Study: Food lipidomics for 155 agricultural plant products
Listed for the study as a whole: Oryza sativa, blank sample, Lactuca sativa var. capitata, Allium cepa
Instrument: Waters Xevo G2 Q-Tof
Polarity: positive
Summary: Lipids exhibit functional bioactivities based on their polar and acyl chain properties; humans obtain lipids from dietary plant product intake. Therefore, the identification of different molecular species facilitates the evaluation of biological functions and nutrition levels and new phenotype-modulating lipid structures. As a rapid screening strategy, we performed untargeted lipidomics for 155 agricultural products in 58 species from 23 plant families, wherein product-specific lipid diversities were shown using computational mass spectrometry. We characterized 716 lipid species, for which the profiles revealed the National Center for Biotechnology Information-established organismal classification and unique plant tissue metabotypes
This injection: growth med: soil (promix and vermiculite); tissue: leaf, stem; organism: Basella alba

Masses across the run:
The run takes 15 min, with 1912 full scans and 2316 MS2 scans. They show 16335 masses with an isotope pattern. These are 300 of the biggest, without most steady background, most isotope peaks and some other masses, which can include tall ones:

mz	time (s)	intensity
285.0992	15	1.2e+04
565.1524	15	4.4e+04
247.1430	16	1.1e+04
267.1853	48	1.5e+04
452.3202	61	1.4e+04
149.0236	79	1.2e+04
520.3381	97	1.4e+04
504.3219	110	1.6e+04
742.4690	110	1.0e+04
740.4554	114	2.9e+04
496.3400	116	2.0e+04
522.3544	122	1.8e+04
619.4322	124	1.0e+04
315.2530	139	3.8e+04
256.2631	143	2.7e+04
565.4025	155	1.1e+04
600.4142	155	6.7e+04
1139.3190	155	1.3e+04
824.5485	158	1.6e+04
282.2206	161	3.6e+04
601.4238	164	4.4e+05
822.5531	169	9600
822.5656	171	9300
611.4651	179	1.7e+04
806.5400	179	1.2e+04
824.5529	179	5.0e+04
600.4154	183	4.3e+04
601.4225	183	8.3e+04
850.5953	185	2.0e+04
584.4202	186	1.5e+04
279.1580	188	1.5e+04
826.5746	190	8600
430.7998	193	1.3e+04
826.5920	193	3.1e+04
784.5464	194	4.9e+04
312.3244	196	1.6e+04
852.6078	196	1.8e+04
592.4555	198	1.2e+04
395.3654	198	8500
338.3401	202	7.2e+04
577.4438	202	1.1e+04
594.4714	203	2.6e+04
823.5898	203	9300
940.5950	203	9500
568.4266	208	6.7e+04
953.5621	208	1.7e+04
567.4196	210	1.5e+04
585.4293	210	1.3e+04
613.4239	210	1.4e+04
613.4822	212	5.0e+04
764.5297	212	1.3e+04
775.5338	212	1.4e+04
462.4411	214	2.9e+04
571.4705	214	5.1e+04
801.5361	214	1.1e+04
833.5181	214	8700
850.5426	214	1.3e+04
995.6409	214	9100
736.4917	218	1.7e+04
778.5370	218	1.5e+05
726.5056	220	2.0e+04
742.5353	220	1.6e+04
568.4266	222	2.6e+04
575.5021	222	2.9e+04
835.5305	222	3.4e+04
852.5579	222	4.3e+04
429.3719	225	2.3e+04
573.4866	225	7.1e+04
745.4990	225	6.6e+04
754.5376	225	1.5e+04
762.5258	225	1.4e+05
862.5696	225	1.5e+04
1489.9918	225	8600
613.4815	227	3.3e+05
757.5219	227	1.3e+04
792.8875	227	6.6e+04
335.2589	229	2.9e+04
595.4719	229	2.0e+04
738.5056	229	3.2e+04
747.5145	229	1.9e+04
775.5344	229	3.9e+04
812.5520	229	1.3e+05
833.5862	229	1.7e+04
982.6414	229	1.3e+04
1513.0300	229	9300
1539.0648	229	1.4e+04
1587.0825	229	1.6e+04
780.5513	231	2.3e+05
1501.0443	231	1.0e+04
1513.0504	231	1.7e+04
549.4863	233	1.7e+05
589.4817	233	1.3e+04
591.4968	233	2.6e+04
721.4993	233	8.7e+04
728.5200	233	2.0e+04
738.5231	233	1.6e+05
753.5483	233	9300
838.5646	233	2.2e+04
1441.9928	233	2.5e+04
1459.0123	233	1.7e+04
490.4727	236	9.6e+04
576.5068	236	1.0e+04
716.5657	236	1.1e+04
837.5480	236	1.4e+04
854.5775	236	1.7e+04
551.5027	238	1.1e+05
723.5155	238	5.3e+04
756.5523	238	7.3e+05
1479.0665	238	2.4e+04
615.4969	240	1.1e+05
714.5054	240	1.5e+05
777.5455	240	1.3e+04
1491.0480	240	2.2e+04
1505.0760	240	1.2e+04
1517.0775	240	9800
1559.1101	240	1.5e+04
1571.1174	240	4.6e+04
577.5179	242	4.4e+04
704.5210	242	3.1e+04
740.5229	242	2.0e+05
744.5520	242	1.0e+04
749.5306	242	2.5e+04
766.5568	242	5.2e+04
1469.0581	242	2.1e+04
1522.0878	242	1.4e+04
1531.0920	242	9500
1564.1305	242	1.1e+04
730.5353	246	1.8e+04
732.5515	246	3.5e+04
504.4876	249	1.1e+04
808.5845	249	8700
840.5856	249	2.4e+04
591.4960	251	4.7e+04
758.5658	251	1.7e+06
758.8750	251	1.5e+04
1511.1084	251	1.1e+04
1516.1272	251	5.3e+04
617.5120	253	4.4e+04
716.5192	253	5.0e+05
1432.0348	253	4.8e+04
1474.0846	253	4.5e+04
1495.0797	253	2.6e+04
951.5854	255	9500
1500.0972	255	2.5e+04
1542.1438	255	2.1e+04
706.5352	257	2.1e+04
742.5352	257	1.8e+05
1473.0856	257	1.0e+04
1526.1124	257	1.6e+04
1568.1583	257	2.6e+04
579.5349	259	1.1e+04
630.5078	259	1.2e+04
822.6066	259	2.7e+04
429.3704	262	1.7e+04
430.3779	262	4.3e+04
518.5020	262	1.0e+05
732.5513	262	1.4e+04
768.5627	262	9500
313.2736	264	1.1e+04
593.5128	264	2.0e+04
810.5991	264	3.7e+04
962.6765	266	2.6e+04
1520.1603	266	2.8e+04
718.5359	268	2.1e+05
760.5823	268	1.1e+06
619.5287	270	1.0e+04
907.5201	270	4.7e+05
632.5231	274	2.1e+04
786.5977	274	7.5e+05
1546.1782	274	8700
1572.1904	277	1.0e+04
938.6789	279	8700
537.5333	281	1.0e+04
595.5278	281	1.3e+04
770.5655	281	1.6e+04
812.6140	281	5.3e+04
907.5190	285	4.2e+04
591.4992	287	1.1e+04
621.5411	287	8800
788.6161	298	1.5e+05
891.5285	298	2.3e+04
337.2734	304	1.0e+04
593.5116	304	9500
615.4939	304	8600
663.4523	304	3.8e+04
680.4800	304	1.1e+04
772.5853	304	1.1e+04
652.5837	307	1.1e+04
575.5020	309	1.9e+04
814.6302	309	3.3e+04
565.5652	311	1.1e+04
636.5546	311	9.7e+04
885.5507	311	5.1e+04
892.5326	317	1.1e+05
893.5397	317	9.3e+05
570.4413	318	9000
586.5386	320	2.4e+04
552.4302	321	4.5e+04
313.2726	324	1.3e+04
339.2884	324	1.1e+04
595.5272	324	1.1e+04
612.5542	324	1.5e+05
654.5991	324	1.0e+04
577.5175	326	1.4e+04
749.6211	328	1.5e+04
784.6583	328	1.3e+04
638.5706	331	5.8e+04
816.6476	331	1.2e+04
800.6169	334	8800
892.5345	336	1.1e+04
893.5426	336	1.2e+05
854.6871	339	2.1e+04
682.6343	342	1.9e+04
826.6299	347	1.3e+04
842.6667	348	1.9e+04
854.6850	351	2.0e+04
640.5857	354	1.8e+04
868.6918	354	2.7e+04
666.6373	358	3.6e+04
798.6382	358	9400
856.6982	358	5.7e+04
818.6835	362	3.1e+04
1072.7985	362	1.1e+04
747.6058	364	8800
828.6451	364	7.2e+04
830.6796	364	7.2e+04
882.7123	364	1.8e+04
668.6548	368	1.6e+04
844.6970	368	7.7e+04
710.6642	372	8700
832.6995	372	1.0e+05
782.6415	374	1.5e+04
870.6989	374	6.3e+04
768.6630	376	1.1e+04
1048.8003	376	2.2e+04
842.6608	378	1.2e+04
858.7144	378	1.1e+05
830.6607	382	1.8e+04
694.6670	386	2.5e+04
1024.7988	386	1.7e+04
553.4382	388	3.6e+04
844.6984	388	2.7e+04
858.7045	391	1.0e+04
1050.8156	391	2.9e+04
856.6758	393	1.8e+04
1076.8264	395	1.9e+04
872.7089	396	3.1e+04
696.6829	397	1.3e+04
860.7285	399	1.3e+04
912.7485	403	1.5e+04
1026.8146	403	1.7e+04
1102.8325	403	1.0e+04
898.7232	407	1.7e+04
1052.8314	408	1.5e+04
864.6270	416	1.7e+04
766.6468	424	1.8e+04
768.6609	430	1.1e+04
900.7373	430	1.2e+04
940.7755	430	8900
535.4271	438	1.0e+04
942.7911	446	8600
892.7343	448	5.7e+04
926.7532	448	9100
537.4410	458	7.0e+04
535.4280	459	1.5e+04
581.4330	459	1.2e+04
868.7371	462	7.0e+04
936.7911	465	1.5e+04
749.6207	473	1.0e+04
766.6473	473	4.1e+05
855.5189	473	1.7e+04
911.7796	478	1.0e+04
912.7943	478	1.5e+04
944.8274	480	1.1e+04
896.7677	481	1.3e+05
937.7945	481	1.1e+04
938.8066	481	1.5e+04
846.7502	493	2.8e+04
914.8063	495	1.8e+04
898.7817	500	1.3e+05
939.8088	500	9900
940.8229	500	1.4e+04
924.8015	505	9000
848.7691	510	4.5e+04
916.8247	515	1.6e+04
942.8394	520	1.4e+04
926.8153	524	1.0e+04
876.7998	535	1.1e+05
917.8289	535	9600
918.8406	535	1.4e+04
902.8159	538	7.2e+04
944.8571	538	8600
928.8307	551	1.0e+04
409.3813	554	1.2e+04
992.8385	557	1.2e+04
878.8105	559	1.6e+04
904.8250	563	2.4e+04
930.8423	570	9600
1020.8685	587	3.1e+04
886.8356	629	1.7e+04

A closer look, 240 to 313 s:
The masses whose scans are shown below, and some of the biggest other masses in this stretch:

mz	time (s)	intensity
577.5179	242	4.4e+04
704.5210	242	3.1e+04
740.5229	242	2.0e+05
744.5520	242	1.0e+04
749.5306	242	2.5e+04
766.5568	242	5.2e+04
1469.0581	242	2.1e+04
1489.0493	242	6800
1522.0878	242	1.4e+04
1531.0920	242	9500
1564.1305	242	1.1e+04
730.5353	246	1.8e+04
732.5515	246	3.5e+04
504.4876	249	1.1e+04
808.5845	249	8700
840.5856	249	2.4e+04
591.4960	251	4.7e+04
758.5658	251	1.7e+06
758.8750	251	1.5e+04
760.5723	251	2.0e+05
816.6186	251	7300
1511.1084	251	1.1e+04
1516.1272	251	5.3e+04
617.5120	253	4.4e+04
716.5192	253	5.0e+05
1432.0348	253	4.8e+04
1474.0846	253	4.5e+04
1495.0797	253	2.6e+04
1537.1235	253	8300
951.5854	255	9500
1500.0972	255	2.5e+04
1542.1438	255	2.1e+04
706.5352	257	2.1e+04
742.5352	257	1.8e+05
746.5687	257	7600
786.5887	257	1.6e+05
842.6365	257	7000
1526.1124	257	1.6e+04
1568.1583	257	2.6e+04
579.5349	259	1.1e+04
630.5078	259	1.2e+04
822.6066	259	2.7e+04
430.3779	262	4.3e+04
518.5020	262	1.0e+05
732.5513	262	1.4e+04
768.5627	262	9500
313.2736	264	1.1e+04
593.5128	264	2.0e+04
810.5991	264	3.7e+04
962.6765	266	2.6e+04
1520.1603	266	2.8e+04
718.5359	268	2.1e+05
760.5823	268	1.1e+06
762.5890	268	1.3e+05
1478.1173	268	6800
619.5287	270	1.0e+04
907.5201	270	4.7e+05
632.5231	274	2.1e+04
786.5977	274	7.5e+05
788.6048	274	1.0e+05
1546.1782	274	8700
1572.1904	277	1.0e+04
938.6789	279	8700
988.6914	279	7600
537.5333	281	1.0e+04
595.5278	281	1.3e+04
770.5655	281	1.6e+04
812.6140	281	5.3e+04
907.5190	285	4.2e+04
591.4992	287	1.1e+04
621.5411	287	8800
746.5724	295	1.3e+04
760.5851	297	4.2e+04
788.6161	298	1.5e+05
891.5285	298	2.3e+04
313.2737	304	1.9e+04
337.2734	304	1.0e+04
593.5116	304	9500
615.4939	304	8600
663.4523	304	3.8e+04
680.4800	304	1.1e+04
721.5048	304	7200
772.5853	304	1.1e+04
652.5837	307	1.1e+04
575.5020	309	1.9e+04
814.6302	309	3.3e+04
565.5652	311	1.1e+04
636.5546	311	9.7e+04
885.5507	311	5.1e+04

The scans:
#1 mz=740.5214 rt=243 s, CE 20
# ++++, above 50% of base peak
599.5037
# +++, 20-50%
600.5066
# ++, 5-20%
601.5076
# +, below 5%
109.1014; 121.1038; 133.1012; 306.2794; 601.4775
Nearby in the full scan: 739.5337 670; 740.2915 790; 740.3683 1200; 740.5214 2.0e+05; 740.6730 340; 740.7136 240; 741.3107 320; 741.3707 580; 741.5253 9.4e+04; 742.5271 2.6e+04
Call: Fragments are those of a phosphatidylethanolamine. Mass fits PE 36:4, C41H74NO8P, as [M+H]+. Only the total of carbons and double bonds is known.
Annotated peaks:
599.5037: C39H67O4+

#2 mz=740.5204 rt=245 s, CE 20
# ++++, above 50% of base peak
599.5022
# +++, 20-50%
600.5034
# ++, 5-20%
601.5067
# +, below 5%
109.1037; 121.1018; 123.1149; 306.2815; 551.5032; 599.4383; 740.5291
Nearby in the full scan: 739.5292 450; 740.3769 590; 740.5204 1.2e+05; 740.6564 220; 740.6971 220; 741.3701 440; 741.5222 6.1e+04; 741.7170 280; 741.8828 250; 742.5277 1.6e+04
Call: Lipid: PE 36:4 (C41H74NO8P, [M+H]+). Sum composition; the individual chains are not resolved.
Annotated peaks:
740.5291: C41H75NO8P+ precursor
599.5022: C39H67O4+

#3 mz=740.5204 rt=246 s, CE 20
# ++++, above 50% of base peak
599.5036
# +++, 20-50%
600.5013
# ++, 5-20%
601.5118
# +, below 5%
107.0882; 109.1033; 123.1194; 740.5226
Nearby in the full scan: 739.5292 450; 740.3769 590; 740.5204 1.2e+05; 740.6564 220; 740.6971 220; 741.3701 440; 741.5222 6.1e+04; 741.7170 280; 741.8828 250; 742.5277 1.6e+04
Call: PE 36:4, C41H74NO8P, [M+H]+; phosphatidylethanolamine by its class-specific fragments.
Annotated peaks:
740.5226: C41H75NO8P+ precursor
600.5013: C38H66NO4+
599.5036: C39H67O4+

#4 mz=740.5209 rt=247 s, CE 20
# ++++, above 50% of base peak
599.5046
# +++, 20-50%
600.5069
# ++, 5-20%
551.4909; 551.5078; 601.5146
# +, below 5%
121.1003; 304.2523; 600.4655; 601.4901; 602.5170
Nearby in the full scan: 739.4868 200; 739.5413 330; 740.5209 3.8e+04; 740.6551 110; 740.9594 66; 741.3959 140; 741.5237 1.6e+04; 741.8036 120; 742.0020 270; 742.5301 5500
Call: Fragments are those of a phosphatidylethanolamine. Mass fits PE 36:4, C41H74NO8P, as [M+H]+.
Annotated peaks:
600.4655: C37H62NO5+
599.5046: C39H67O4+
121.1003: C9H13+

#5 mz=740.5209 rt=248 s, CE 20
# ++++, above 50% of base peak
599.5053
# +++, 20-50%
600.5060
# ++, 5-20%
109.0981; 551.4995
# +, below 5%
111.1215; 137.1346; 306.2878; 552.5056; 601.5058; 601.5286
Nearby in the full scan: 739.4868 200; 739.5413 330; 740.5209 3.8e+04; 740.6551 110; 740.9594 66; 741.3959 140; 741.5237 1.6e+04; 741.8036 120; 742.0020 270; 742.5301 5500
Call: Fragments are those of a phosphatidylethanolamine. Mass fits PE 36:4, C41H74NO8P, as [M+H]+. Only the total of carbons and double bonds is known.
Annotated peaks:
599.5053: C39H67O4+

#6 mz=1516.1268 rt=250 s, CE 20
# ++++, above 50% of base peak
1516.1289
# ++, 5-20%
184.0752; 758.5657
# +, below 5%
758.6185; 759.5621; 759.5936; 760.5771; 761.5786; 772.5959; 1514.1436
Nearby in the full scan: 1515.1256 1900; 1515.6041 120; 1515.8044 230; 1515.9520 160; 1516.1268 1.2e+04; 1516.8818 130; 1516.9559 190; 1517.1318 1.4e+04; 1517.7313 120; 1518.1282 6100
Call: Composition C84H161N2O16P2+; not identified further. This ion alone may not settle the call.

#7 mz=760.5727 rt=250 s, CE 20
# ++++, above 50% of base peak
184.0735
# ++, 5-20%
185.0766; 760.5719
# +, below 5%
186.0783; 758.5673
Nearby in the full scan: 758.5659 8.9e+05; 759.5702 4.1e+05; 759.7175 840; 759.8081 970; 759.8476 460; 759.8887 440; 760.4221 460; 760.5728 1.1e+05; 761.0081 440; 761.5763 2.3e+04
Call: Likely the lipid PC 34:2 (C42H80NO8P, [M+H]+). What was isolated is the M+2 isotope of that ion. Confidence 0.75.

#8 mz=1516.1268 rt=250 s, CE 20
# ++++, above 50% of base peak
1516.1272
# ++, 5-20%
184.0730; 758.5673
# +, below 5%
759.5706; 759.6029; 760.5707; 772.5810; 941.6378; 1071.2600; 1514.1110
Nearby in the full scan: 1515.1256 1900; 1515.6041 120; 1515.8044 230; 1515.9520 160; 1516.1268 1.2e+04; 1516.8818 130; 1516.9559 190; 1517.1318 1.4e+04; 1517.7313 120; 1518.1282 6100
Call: Composition C84H161N2O16P2+; not identified further. This ion alone may not settle the call.

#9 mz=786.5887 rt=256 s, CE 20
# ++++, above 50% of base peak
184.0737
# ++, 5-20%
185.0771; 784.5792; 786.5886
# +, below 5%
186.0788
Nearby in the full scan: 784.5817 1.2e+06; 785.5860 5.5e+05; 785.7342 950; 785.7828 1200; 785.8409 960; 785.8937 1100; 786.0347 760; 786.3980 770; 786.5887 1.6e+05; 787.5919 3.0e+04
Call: Likely the lipid PC 36:3 (C44H82NO8P, [M+H]+). What was isolated is the M+2 isotope of that ion. Confidence 0.78.

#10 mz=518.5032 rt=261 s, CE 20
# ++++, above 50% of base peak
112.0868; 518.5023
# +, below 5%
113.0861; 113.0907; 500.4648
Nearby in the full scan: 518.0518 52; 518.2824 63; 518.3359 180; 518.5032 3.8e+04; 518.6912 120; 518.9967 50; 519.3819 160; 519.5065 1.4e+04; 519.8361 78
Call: Tentative formulas, best first: C33H64N3O+, score 0.21. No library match.

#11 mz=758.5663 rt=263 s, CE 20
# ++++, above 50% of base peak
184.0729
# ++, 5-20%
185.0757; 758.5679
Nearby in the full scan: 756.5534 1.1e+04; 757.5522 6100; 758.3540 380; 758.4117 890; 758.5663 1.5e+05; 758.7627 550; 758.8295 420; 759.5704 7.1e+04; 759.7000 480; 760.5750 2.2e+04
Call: [M+H]+ of PC 34:2, C42H80NO8P. Confidence 0.95.
Annotated peaks:
758.5679: C42H81NO8P+ precursor
184.0729: C5H15NO4P+

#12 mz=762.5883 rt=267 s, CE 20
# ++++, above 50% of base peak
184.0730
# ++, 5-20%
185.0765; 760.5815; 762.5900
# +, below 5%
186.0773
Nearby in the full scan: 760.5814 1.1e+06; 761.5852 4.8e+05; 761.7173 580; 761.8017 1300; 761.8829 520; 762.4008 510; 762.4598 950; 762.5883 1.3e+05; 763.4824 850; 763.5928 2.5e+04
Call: Likely the lipid PC 34:1 (C42H82NO8P, [M+H]+). What was isolated is the M+2 isotope of that ion. Confidence 0.76.

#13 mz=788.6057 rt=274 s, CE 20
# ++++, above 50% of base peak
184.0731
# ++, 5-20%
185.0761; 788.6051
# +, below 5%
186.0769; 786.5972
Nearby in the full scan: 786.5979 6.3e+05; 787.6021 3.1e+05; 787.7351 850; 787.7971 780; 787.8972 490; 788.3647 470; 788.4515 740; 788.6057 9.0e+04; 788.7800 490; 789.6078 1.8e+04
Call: Composition C44H85NO8P+; not identified further. Confidence 0.95. Class: Glycerophospholipids. What was isolated is the M+2 isotope of that ion.

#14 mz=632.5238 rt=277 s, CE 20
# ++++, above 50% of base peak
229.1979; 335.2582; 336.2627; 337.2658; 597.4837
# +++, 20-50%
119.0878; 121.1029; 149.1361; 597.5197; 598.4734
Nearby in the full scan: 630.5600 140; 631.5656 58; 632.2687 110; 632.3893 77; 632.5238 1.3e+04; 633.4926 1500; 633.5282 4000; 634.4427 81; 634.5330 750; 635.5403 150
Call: Ion formula probably C39H70NO5+.

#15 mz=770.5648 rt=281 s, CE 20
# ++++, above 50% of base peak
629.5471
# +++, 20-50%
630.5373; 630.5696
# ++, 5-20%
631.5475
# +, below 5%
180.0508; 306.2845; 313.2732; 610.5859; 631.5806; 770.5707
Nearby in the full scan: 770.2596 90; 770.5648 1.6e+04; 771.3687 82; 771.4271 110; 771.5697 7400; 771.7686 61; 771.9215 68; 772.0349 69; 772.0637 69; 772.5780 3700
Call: Lipid: PE 38:3 (C43H80NO8P, [M+H]+).
Annotated peaks:
770.5707: C43H81NO8P+ precursor
629.5471: C41H73O4+

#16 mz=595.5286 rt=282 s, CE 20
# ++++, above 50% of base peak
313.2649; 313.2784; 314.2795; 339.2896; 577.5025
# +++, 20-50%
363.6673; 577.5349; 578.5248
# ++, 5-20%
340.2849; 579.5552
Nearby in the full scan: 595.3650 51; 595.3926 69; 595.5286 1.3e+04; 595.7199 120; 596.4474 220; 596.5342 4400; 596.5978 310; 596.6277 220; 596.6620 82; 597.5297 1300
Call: Composition C37H71O5+; not identified further. Some main peaks are unassigned, so the spectrum may be mixed.

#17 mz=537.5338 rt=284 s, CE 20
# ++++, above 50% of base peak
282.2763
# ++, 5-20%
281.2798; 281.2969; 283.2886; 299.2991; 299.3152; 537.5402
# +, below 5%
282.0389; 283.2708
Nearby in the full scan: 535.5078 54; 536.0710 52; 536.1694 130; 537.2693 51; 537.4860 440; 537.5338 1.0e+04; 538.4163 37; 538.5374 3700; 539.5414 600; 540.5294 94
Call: Composition C34H69N2O2+; not identified further. A better scan would help confirm this. Some main peaks are unassigned, so the spectrum may be mixed.

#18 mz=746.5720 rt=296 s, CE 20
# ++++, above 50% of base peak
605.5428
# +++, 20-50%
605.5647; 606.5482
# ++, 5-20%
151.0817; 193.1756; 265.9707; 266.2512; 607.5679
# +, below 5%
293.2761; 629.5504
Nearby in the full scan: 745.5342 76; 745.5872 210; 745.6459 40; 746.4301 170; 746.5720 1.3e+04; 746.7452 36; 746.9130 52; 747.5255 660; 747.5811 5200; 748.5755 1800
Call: Ion formula probably C41H81NO8P+. Confidence 0.80. Class: Glycerophospholipids.
Annotated peaks:
607.5679: C39H75O4+
605.5647: C36H78O4P+

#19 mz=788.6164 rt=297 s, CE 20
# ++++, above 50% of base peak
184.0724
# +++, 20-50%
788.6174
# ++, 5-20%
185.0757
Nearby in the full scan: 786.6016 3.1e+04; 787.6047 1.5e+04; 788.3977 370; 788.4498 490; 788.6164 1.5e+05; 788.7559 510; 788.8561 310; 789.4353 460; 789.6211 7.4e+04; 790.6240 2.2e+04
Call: Likely formula C44H86NO8P ([M+H]+, ion C44H87NO8P+). Confidence 0.99. Class: Glycerophospholipids.
Annotated peaks:
788.6174: C44H87NO8P+ precursor
184.0724: C5H15NO4P+

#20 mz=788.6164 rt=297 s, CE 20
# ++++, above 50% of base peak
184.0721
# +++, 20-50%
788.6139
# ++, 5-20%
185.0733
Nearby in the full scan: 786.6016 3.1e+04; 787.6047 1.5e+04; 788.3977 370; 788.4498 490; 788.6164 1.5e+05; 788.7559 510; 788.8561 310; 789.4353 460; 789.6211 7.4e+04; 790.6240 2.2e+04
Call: Likely formula C44H86NO8P ([M+H]+, ion C44H87NO8P+). Confidence 0.87. Class: Glycerophospholipids.
Annotated peaks:
788.6139: C44H87NO8P+ precursor
184.0721: C5H15NO4P+

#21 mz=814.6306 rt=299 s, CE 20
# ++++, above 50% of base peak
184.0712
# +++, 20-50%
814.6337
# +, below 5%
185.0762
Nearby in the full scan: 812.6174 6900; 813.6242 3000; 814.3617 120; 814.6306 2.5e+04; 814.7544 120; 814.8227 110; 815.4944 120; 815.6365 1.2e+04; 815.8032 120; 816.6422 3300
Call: Composition C46H89NO8P+; not identified further. A better scan would help confirm this.

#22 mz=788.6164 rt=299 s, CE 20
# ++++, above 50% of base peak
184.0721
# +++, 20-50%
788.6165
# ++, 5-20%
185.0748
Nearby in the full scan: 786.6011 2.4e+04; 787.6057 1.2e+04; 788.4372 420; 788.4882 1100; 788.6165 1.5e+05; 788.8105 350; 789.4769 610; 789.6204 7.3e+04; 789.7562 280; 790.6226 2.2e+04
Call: Likely formula C44H86NO8P ([M+H]+, ion C44H87NO8P+). Confidence 0.85. Class: Glycerophospholipids.
Annotated peaks:
788.6165: C44H87NO8P+ precursor
184.0721: C5H15NO4P+

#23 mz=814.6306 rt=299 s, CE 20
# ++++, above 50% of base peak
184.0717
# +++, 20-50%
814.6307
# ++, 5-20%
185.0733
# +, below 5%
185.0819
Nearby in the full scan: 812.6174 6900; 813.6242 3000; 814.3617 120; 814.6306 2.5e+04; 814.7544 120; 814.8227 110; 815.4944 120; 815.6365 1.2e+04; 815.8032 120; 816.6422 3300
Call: Ion formula probably C46H89NO8P+. Confidence 0.88. Class: Glycerophospholipids.

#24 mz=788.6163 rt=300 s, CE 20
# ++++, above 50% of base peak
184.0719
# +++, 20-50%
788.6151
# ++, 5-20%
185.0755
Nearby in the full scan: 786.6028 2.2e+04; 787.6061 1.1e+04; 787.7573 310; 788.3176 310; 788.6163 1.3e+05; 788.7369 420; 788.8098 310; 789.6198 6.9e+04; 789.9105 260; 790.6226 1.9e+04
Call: Likely formula C44H86NO8P ([M+H]+, ion C44H87NO8P+). Confidence 0.85. Class: Glycerophospholipids.
Annotated peaks:
788.6151: C44H87NO8P+ precursor
184.0719: C5H15NO4P+

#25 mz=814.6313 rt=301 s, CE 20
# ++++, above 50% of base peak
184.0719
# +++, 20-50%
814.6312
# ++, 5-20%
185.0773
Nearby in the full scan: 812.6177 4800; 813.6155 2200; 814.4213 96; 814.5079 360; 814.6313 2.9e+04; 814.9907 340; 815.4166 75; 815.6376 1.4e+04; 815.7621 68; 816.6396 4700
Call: Likely formula C46H88NO8P ([M+H]+, ion C46H89NO8P+). Confidence 1.00.
Annotated peaks:
814.6312: C46H89NO8P+ precursor
184.0719: C5H15NO4P+

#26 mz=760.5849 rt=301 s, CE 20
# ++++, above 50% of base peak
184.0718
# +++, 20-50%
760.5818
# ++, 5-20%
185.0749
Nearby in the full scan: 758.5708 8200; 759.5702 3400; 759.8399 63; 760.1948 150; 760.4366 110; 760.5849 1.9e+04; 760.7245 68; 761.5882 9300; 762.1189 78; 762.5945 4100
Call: Ion formula probably C42H83NO8P+. Confidence 0.88. Class: Glycerophospholipids.

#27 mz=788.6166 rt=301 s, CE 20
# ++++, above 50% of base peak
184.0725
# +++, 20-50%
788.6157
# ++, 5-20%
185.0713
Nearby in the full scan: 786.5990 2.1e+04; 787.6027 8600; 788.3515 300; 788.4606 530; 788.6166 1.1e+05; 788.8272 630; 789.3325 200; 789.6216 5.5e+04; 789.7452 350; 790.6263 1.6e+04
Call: Likely formula C44H86NO8P ([M+H]+, ion C44H87NO8P+). Confidence 0.87. Class: Glycerophospholipids.
Annotated peaks:
788.6157: C44H87NO8P+ precursor
184.0725: C5H15NO4P+

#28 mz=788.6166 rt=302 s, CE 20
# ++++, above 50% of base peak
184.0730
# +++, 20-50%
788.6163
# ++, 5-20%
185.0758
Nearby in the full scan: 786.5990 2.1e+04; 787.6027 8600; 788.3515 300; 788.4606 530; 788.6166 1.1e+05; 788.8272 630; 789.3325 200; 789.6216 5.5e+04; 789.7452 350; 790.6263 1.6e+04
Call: Likely the lipid PC 36:1 (C44H86NO8P, [M+H]+). Confidence 0.85.
Annotated peaks:
788.6163: C44H87NO8P+ precursor
184.0730: C5H15NO4P+

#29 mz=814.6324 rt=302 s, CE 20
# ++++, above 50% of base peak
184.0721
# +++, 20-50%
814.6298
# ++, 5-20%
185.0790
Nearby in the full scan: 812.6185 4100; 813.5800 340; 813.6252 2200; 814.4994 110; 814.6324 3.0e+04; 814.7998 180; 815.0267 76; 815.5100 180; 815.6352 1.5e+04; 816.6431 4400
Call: Likely formula C46H88NO8P ([M+H]+, ion C46H89NO8P+). Confidence 0.81.
Annotated peaks:
814.6298: C46H89NO8P+ precursor
184.0721: C5H15NO4P+

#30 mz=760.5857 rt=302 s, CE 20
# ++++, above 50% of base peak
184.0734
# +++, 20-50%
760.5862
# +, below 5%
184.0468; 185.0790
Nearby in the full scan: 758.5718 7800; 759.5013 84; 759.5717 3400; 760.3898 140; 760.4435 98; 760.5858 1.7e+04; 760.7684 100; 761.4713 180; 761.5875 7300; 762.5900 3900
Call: Likely the lipid PC 34:1 (C42H82NO8P, [M+H]+). Confidence 0.88.
Annotated peaks:
760.5862: C42H83NO8P+ precursor
184.0734: C5H15NO4P+

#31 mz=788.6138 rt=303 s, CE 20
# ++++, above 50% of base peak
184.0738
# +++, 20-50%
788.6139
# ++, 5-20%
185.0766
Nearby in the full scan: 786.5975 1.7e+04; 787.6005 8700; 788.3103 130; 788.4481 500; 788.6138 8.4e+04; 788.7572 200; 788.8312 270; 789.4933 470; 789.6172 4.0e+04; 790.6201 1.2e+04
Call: Likely the lipid PC 36:1 (C44H86NO8P, [M+H]+). Confidence 0.85.
Annotated peaks:
788.6139: C44H87NO8P+ precursor
184.0738: C5H15NO4P+

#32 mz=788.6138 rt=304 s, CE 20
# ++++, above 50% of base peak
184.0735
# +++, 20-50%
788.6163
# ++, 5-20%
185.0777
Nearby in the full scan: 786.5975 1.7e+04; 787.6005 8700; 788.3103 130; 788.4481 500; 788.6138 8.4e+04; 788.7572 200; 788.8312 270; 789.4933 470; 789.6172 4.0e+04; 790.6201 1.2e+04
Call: Likely the lipid PC 36:1 (C44H86NO8P, [M+H]+). Confidence 0.85.
Annotated peaks:
788.6163: C44H87NO8P+ precursor
184.0735: C5H15NO4P+

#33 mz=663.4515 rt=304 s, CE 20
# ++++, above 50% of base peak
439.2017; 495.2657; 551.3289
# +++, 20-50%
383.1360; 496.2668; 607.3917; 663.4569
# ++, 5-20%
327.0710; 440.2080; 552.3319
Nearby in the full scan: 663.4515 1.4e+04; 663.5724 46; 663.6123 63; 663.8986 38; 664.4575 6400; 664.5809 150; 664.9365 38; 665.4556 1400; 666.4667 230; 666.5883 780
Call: Likely Tris(2,4-di-tert-butylphenyl)phosphate, CC(C)(C)c1ccc(OP(=O)(Oc2ccc(C(C)(C)C)cc2C(C)(C)C)Oc2ccc(C(C)(C)C)cc2C(C)(C)C)c(C(C)(C)C)c1 (C42H63O4P, [M+H]+). Confidence 0.81.
Annotated peaks:
663.4569: C42H64O4P+ precursor
607.3917: C38H56O4P+
551.3289: C34H48O4P+
495.2657: C30H40O4P+
439.2017: C26H32O4P+
Candidates for C42H63O4P [M+H]+, with the chance of each:
Tris(2,4-di-tert-butylphenyl)phosphate, CC(C)(C)c1ccc(OP(=O)(Oc2ccc(C(C)(C)C)cc2C(C)(C)C)Oc2ccc(C(C)(C)C)cc2C(C)(C)C)c(C(C)(C)C)c1: 0.81
other: 0.19

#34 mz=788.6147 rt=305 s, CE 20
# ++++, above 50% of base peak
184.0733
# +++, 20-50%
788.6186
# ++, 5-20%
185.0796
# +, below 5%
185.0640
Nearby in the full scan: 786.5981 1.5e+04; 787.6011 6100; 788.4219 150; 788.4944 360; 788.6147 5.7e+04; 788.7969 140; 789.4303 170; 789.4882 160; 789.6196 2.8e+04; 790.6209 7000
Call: Likely formula C44H86NO8P ([M+H]+, ion C44H87NO8P+). Confidence 0.87. Class: Glycerophospholipids.
Annotated peaks:
788.6186: C44H87NO8P+ precursor
184.0733: C5H15NO4P+

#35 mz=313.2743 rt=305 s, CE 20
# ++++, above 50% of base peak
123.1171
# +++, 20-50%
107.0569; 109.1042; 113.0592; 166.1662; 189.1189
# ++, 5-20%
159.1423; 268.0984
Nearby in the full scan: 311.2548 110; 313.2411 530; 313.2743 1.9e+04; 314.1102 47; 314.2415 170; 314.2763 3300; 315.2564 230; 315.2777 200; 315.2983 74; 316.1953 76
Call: Composition C19H37O3+; not identified further. May be an in-source fragment. Some main peaks are unassigned, so the spectrum may be mixed.

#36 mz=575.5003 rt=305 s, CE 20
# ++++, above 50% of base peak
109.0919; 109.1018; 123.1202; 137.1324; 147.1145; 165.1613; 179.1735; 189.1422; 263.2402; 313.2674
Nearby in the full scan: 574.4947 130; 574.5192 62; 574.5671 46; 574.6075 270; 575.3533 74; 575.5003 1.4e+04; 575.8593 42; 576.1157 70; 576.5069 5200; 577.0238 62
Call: Ion formula probably C37H67O4+. A better scan would help confirm this.

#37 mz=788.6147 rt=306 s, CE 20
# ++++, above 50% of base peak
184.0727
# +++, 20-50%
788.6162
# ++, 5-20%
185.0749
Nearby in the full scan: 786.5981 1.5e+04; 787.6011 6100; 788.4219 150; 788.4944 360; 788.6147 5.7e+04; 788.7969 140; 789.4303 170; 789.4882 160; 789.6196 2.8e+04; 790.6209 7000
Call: Likely formula C44H86NO8P ([M+H]+, ion C44H87NO8P+). Confidence 0.88. Class: Glycerophospholipids.
Annotated peaks:
788.6162: C44H87NO8P+ precursor
184.0727: C5H15NO4P+

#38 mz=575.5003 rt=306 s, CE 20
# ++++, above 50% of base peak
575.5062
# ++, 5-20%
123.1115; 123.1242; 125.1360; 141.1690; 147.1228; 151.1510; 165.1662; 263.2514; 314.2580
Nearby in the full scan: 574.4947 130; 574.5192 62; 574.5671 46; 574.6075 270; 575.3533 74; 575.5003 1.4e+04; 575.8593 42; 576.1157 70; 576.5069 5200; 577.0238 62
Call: Ion formula probably C37H67O4+. A better scan would help confirm this.

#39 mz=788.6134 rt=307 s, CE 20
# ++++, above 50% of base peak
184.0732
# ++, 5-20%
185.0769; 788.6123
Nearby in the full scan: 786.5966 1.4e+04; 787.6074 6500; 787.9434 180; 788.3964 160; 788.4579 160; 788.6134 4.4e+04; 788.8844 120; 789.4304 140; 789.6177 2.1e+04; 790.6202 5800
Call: Likely formula C44H86NO8P ([M+H]+, ion C44H87NO8P+). Confidence 0.84.
Annotated peaks:
788.6123: C44H87NO8P+ precursor
184.0732: C5H15NO4P+

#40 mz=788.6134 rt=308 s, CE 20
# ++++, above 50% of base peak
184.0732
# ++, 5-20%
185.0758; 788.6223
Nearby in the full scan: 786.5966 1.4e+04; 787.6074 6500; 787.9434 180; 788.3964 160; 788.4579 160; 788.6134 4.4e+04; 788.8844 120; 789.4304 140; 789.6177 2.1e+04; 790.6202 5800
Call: Likely formula C44H86NO8P ([M+H]+, ion C44H87NO8P+). Confidence 0.85.
Annotated peaks:
788.6223: C44H87NO8P+ precursor
184.0732: C5H15NO4P+

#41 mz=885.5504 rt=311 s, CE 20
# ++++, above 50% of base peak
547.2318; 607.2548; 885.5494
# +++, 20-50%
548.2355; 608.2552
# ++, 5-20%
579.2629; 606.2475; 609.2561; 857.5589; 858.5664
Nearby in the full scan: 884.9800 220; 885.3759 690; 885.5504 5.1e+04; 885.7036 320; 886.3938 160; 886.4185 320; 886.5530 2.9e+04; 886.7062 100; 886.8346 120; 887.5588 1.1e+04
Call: Likely formula C55H72N4O6 ([M+H]+, ion C55H73N4O6+). Confidence 0.90. Class: Tetrapyrroles and derivatives.
Annotated peaks:
885.5494: C55H73N4O6+ precursor
857.5589: C54H73N4O5+
607.2548: C35H35N4O6+
579.2629: C34H35N4O5+
547.2318: C33H31N4O4+

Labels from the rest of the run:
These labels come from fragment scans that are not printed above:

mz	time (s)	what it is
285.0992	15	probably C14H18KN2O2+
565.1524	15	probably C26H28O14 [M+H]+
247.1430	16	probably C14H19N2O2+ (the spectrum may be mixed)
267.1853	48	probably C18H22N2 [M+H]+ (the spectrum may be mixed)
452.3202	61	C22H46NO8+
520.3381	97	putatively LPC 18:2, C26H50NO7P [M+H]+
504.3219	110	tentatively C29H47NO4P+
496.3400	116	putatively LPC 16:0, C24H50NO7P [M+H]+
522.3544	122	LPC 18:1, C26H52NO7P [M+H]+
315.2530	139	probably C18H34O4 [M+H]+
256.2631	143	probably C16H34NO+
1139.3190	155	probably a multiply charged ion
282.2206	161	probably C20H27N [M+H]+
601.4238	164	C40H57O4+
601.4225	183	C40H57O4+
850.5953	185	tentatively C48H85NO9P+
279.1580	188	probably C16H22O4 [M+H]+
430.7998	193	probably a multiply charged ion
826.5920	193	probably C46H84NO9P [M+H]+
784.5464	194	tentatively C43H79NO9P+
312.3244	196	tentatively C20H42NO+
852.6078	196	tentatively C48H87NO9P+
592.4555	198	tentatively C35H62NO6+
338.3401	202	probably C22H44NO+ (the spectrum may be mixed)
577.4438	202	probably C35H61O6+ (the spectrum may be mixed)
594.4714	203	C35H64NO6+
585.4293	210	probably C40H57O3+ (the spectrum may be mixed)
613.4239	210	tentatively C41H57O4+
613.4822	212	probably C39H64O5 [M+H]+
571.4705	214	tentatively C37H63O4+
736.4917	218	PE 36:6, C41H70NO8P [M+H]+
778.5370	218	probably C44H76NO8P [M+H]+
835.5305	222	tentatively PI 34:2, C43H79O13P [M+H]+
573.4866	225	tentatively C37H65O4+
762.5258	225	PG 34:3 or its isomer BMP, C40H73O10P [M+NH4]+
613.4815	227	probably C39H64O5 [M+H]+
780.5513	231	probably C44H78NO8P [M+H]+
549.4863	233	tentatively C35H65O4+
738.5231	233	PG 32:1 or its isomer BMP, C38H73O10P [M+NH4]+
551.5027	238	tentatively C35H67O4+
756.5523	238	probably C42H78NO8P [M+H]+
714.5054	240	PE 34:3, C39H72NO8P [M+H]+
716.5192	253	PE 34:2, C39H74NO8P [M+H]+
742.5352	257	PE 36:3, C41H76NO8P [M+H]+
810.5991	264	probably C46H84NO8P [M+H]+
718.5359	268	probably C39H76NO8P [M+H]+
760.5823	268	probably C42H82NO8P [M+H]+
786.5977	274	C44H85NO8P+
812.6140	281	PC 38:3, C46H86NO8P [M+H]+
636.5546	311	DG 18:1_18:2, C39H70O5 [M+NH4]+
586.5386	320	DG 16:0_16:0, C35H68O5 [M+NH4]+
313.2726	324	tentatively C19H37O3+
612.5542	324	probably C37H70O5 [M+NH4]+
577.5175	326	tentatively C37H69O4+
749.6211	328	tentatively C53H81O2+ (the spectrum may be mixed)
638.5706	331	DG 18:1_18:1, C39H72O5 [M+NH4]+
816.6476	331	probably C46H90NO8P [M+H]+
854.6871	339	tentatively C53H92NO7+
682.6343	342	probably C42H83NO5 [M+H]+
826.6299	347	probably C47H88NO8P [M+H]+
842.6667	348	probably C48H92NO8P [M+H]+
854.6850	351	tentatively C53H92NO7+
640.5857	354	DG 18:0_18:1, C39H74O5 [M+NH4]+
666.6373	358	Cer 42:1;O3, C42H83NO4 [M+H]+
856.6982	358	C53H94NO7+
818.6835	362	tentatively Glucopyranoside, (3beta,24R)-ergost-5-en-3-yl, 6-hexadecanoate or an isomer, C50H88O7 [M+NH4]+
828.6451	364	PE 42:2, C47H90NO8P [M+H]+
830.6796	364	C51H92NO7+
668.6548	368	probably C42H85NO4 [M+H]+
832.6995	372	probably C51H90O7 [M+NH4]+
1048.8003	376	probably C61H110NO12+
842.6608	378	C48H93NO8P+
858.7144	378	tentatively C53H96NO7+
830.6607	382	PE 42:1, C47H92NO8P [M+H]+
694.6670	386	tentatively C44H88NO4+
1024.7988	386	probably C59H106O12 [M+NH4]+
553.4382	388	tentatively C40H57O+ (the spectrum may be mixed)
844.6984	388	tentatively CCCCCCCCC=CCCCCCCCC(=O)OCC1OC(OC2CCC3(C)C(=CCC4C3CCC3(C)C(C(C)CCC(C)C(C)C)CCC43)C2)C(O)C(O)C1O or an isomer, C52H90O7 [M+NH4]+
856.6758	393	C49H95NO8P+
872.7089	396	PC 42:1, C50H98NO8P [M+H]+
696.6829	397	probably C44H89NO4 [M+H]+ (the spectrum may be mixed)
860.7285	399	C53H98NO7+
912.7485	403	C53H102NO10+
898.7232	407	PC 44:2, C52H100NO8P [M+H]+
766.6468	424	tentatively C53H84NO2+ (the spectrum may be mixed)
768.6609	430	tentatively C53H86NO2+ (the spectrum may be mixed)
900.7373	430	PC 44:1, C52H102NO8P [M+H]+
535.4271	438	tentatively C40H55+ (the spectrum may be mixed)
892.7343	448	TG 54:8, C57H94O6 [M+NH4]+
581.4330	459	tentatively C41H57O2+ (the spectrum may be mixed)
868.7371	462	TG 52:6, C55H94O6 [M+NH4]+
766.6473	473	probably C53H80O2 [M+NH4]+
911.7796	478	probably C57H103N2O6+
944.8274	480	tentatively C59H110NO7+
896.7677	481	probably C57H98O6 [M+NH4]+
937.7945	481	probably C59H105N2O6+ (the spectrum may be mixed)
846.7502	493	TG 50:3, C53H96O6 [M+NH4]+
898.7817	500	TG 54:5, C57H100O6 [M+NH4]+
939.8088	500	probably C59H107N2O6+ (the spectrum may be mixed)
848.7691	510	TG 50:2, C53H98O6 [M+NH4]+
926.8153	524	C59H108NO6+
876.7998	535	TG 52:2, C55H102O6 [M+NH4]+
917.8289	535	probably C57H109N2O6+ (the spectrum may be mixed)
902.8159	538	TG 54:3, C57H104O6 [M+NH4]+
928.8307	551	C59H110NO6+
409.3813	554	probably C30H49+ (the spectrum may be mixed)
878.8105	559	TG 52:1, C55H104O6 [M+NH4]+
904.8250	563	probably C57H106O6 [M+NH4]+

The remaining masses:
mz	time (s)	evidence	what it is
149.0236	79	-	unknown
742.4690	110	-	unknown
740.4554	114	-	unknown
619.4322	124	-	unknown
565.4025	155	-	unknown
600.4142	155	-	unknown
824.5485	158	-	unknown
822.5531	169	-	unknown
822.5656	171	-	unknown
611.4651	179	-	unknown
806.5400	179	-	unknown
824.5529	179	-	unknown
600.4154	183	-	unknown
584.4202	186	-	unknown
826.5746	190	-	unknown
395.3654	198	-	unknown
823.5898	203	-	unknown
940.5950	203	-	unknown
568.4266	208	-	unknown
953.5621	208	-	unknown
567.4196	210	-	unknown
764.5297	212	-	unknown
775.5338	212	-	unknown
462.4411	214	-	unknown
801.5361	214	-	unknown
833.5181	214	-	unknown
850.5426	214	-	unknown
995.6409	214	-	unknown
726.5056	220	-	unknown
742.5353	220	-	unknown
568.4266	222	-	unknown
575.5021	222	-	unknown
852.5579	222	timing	probably [M+NH4]+ of the molecule that gives 835.5305 (tentatively PI 34:2)
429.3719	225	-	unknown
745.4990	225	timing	probably [M+H]+ of the molecule that gives 762.5258 (PG 34:3 or its isomer BMP)
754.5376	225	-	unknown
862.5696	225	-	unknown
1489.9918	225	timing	probably [2M+H]+ of the molecule that gives 762.5258 (PG 34:3 or its isomer BMP)
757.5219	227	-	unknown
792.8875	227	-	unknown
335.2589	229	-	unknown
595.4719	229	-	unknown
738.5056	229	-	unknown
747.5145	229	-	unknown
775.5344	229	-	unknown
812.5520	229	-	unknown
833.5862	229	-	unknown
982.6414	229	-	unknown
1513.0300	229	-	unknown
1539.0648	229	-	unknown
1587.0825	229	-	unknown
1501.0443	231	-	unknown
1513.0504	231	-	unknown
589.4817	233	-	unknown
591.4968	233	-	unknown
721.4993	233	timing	probably [M+H]+ of the molecule that gives 738.5231 (PG 32:1 or its isomer BMP)
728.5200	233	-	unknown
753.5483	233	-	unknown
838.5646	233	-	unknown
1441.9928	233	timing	probably [2M+H]+ of the molecule that gives 738.5231 (PG 32:1 or its isomer BMP)
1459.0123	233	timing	probably [2M+NH4]+ of the molecule that gives 738.5231 (PG 32:1 or its isomer BMP)
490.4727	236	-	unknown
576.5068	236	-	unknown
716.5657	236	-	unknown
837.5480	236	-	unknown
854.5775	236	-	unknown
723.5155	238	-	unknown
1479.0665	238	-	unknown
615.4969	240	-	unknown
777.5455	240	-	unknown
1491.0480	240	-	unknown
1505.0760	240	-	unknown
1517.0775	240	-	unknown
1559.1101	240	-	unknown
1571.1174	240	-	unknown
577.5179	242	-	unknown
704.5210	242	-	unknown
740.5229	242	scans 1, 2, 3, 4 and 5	PE 36:4, C41H74NO8P [M+H]+
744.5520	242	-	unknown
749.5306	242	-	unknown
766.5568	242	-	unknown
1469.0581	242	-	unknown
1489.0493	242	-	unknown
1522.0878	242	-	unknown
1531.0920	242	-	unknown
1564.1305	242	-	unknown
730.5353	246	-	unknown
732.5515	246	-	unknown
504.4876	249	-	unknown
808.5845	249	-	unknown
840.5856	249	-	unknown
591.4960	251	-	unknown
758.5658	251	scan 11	PC 34:2, C42H80NO8P [M+H]+
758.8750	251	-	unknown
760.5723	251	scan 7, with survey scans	probably an isotope peak of 758.5658
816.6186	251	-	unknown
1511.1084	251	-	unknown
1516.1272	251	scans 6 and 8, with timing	probably [2M+H]+ of the molecule that gives 758.5658 (PC 34:2)
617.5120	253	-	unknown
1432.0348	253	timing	probably [2M+H]+ of the molecule that gives 716.5192 (PE 34:2)
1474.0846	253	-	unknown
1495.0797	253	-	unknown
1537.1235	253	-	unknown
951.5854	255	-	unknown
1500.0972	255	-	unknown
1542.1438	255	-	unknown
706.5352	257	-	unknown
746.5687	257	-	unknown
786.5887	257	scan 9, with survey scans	probably an isotope peak of 784.5814
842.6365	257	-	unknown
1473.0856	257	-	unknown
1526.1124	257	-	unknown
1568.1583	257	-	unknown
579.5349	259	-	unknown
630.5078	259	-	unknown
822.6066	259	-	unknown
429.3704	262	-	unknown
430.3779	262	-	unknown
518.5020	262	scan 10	unknown
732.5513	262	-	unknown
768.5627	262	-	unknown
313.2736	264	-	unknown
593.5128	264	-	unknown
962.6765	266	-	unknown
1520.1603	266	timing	probably [2M+H]+ of the molecule that gives 760.5823 (C42H82NO8P)
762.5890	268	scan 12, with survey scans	probably an isotope peak of 760.5823
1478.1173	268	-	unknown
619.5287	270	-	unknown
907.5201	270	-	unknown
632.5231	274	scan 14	tentatively C39H70NO5+
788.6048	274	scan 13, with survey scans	probably an isotope peak of 786.5977
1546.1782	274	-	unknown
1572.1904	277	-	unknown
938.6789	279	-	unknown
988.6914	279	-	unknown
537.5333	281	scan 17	probably C34H69N2O2+ (the spectrum may be mixed)
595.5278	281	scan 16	probably C37H71O5+ (the spectrum may be mixed)
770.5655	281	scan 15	PE 38:3, C43H80NO8P [M+H]+
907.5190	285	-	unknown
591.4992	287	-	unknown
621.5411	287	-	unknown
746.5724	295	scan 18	tentatively C41H81NO8P+
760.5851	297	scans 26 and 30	likely PC 34:1, C42H82NO8P [M+H]+
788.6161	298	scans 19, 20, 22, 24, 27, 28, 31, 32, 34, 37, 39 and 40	likely PC 36:1, C44H86NO8P [M+H]+
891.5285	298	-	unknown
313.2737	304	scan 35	probably C19H37O3+ (the spectrum may be mixed)
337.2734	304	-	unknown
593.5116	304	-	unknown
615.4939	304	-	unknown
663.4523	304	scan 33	likely Tris(2,4-di-tert-butylphenyl)phosphate, C42H63O4P [M+H]+, usually a lab contaminant
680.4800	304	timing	probably [M+NH4]+ of the molecule that gives 663.4523 (likely Tris(2,4-di-tert-butylphenyl)phosphate), usually a lab contaminant
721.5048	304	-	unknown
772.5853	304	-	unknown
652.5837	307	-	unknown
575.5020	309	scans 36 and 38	tentatively C37H67O4+
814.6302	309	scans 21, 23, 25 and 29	probably C46H88NO8P [M+H]+
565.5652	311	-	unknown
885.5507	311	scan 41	probably C55H72N4O6 [M+H]+
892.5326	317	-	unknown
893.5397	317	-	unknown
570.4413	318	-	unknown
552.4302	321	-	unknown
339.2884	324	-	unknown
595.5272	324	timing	probably [M+H]+ of the molecule that gives 612.5542 (C37H70O5)
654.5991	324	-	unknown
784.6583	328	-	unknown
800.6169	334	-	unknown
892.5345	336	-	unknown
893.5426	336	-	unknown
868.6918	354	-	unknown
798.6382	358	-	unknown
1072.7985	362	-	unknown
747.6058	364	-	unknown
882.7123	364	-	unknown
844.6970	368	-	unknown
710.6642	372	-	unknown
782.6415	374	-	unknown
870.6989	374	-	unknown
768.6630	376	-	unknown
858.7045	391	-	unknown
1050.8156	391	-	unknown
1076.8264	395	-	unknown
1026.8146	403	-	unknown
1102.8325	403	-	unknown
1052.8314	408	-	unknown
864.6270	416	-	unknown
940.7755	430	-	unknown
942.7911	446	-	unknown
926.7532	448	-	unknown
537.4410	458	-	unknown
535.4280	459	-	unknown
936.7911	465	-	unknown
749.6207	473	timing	probably [M+H]+ of the molecule that gives 766.6473 (C53H80O2)
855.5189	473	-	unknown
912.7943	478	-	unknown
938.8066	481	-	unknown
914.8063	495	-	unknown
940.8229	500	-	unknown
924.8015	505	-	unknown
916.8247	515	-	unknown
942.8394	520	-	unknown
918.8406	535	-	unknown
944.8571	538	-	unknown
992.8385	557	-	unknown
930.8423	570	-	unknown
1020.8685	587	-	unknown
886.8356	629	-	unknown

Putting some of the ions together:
- At 222 s, 2 masses probably come from one molecule, tentatively PI 34:2 (C43H79O13P): 835.5305 [M+H]+ and 852.5579 [M+NH4]+.
- At 225 s, 3 masses probably come from one molecule, PG 34:3 or its isomer BMP (C40H73O10P): 762.5258 [M+NH4]+, 745.4990 [M+H]+ and 1489.9918 [2M+H]+.
- At 233 s, 4 masses probably come from one molecule, PG 32:1 or its isomer BMP (C38H73O10P): 738.5231 [M+NH4]+, 721.4993 [M+H]+, 1441.9928 [2M+H]+ and 1459.0123 [2M+NH4]+.
- At 251 s, 2 masses probably come from one molecule, PC 34:2 (C42H80NO8P): 758.5658 [M+H]+ and 1516.1272 [2M+H]+.
- At 253 s, 2 masses probably come from one molecule, PE 34:2 (C39H74NO8P): 716.5192 [M+H]+ and 1432.0348 [2M+H]+.
- At 268 s, 2 masses probably come from one molecule, C42H82NO8P: 760.5823 [M+H]+ and 1520.1603 [2M+H]+.
- At 304 s, 2 masses probably come from one molecule, likely Tris(2,4-di-tert-butylphenyl)phosphate (C42H63O4P), usually a lab contaminant: 663.4523 [M+H]+ and 680.4800 [M+NH4]+.
- At 324 s, 2 masses probably come from one molecule, C37H70O5: 612.5542 [M+NH4]+ and 595.5272 [M+H]+.
- At 473 s, 2 masses probably come from one molecule, C53H80O2: 766.6473 [M+NH4]+ and 749.6207 [M+H]+.